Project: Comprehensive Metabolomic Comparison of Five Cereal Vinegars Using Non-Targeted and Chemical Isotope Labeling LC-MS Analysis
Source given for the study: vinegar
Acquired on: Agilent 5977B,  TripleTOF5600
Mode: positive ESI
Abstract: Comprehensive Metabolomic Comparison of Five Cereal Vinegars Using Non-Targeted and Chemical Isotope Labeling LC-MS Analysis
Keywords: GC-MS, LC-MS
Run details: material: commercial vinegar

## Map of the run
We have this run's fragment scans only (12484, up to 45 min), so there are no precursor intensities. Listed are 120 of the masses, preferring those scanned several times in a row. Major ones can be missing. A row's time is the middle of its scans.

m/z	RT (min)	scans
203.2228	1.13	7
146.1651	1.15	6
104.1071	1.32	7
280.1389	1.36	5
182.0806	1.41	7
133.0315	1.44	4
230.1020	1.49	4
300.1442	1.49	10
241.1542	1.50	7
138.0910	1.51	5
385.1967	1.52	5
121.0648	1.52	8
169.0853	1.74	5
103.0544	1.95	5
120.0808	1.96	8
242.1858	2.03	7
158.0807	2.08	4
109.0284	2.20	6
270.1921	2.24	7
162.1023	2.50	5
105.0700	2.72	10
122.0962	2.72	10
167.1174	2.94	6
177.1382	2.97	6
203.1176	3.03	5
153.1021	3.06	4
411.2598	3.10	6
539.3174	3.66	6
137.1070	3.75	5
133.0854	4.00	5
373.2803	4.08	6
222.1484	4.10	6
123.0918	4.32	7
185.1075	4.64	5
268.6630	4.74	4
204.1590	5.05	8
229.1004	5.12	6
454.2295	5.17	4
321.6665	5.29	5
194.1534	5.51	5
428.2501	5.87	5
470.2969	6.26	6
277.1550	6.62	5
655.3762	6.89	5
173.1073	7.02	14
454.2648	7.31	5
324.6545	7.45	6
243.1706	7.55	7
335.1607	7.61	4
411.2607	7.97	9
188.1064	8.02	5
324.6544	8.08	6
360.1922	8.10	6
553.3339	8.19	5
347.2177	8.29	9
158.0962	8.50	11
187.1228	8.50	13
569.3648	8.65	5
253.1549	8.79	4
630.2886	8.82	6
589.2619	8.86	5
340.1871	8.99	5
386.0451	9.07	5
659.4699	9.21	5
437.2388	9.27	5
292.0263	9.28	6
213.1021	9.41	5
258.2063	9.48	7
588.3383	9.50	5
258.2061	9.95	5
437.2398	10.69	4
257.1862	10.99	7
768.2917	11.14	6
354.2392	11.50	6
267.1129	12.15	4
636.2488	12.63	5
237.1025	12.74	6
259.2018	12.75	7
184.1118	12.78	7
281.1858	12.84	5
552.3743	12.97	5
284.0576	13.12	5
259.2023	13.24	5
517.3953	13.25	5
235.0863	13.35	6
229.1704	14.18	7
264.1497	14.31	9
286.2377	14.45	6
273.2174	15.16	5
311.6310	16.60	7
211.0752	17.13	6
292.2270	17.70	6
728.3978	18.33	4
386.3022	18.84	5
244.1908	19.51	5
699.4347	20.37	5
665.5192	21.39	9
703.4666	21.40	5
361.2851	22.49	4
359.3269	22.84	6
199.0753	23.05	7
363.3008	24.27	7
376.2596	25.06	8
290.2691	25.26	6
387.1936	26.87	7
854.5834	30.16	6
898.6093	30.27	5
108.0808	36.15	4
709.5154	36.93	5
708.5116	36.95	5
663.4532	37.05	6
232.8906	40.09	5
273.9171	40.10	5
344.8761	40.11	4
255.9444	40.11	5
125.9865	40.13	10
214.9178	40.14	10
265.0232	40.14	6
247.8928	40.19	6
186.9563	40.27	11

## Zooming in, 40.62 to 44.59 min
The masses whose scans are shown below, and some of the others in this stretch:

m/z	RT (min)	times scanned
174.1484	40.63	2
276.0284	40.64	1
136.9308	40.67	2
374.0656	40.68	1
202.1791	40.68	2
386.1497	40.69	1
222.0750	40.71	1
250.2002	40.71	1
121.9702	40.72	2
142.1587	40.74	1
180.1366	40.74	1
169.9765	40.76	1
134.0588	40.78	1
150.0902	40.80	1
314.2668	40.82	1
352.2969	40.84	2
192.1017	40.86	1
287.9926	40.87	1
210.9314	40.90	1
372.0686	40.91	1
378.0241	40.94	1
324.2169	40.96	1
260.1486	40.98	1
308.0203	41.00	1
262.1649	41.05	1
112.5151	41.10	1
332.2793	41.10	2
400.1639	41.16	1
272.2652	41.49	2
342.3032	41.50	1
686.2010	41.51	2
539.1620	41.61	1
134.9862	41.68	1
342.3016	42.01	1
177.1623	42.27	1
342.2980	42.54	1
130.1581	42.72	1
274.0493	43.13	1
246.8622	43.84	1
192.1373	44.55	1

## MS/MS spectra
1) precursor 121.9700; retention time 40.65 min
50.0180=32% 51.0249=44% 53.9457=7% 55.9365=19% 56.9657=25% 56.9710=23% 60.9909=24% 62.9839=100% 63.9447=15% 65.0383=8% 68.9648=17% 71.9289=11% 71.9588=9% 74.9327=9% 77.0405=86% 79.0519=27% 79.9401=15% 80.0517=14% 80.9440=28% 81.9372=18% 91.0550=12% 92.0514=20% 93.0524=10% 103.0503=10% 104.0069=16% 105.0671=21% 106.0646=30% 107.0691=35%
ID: No confident formula. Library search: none.

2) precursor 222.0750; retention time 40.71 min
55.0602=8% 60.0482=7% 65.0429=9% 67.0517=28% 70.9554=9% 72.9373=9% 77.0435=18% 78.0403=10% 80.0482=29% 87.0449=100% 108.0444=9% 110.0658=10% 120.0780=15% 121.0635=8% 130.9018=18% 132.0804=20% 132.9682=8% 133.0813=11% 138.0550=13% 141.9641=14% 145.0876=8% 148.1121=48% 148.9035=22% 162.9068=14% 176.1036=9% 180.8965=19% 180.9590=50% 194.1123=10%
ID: By mass alone: 132.0804 C9H10N+, 87.0449 C4H7O2+. No confident formula. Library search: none.

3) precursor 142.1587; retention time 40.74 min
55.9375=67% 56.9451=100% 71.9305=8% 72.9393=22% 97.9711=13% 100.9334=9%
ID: Tentative composition C9H20N+. Much of the strong signal is not assigned to this ion.

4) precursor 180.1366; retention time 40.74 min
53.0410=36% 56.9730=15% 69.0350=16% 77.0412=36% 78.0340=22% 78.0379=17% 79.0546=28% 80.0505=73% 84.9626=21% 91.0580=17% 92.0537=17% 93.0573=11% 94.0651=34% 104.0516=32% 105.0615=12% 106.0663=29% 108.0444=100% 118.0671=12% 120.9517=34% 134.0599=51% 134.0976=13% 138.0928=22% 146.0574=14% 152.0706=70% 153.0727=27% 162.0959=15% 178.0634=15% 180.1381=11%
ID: Tentative composition C11H18NO+. The call may need more than this one scan. Much of the strong signal is not assigned to this ion.

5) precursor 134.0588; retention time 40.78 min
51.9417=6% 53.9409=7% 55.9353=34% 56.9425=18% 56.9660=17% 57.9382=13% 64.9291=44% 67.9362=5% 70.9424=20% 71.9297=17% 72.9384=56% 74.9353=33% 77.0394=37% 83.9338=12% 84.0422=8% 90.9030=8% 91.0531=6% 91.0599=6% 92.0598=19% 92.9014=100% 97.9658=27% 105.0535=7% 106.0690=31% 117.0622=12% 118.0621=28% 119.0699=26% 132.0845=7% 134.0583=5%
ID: No confident formula. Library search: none.

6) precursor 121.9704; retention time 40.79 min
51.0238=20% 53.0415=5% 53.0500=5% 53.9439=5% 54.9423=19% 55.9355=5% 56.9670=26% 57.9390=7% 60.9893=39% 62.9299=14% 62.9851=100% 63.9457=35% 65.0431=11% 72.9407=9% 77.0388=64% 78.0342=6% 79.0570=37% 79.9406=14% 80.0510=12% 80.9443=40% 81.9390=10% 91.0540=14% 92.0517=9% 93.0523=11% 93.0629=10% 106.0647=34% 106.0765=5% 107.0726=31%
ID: No confident formula. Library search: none.

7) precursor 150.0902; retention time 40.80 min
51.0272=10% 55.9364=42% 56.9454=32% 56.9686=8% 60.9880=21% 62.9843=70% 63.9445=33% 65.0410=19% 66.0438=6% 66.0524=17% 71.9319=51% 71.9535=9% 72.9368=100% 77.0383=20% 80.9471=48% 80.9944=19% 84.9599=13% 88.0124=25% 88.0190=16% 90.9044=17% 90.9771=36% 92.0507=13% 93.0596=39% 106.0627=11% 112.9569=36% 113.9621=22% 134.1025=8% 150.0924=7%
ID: By mass alone: 92.0507 C6H6N+, 77.0383 C6H5+. No confident formula. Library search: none.

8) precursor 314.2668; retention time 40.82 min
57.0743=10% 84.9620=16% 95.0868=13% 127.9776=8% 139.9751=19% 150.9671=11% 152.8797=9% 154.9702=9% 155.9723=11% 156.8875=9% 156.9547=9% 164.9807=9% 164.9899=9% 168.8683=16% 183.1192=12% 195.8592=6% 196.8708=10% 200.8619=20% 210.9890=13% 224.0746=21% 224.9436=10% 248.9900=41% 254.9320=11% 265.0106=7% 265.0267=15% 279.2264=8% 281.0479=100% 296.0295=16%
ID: Tentative composition C18H36NO3+. The call may need more than this one scan. Much of the strong signal is not assigned to this ion.

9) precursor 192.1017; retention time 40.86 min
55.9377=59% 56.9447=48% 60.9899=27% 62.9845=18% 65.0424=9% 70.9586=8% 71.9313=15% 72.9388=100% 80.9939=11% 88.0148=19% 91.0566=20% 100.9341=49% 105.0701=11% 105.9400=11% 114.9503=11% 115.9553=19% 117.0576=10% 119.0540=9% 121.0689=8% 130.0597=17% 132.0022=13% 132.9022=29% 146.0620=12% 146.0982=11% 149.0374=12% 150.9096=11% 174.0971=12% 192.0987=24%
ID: Tentative composition C11H14NO2+. Much of the strong signal is not assigned to this ion.

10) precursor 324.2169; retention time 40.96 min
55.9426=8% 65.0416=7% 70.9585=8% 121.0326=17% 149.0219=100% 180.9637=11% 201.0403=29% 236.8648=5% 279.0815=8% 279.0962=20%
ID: Composition C18H30NO4+; not identified further.

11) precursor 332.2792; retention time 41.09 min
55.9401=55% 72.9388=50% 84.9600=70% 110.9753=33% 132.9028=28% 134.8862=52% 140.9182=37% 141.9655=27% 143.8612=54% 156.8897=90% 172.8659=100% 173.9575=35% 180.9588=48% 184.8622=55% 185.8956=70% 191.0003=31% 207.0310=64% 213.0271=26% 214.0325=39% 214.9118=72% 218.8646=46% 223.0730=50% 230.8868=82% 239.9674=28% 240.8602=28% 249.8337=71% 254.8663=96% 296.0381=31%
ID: Tentative composition C18H38NO4+. Much of the strong signal is not assigned to this ion.

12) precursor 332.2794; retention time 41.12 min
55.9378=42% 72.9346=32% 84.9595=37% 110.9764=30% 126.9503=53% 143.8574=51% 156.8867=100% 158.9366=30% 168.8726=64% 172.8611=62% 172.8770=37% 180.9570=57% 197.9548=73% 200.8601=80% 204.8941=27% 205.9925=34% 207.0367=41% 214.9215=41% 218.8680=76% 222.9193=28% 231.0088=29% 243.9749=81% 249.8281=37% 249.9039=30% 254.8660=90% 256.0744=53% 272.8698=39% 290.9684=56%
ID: Tentative composition C18H38NO4+. Much of the strong signal is not assigned to this ion.

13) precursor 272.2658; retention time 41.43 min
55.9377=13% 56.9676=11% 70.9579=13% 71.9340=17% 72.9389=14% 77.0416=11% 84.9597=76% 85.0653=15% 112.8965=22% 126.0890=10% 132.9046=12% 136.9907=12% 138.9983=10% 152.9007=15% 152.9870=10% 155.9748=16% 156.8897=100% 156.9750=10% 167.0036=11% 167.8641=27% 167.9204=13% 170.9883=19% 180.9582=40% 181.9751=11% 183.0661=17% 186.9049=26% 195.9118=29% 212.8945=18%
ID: No confident formula. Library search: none.

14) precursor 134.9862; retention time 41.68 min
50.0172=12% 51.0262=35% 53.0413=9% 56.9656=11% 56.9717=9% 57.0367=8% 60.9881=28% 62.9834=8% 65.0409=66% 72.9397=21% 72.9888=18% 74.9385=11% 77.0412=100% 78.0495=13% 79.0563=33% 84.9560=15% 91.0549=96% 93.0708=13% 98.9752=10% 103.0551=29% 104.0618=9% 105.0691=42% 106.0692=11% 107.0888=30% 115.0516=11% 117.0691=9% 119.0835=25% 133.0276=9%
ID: No confident formula. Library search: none.

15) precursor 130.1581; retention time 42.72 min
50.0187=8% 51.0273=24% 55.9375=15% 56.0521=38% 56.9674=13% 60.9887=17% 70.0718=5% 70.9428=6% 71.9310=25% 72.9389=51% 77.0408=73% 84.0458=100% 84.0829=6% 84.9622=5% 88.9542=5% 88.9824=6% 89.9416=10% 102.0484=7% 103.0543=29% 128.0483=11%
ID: Tentative composition C8H20N+. The call may need more than this one scan. Much of the strong signal is not assigned to this ion.

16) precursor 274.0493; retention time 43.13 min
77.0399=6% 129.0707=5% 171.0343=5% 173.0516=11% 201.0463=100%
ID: Tentative formulas, best first: C9H12N3O5S+ 0.26. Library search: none.

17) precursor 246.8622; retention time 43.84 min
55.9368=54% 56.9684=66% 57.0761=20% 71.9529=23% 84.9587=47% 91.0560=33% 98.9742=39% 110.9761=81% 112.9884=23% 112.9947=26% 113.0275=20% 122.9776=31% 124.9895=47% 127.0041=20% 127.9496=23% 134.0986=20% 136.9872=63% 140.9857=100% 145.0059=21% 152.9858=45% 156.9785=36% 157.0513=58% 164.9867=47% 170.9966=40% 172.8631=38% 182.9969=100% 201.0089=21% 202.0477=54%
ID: Precursor loses C2H2O3 to 172.8631. No confident formula. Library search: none.

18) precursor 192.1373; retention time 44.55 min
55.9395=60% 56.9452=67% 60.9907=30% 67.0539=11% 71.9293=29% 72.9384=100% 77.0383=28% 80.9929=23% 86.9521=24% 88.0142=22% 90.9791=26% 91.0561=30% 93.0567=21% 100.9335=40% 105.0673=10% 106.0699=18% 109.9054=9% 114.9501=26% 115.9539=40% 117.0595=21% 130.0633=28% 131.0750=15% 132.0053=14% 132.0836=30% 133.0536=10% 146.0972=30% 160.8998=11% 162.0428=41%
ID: Tentative composition C12H18NO+. Much of the strong signal is not assigned to this ion.

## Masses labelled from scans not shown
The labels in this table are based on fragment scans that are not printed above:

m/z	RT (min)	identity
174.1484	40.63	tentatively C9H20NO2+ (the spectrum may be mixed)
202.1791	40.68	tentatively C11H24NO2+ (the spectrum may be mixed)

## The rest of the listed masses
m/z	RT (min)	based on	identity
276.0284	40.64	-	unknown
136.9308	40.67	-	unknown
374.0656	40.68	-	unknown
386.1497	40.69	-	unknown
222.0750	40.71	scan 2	unknown
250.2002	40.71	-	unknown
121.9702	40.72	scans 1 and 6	unknown
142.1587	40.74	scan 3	tentatively C9H20N+ (the spectrum may be mixed)
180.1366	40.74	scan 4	tentatively C11H18NO+ (the spectrum may be mixed)
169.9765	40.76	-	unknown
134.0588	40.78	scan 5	unknown
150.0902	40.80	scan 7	unknown
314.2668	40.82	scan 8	tentatively C18H36NO3+ (the spectrum may be mixed)
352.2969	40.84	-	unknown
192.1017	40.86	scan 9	tentatively C11H14NO2+ (the spectrum may be mixed)
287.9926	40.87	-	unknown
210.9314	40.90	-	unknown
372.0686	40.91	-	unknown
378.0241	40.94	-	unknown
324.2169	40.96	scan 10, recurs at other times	probably C18H30NO4+ (perhaps background, or a peak's tail)
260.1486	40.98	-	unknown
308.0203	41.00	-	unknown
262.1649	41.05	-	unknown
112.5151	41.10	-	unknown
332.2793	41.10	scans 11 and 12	tentatively C18H38NO4+ (the spectrum may be mixed)
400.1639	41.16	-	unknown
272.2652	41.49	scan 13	unknown
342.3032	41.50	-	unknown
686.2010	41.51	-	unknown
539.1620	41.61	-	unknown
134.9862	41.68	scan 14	unknown
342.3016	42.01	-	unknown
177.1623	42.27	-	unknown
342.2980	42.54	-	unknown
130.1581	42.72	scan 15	tentatively C8H20N+ (the spectrum may be mixed)
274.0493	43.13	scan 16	unknown
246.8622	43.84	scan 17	unknown
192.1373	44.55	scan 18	tentatively C12H18NO+ (the spectrum may be mixed)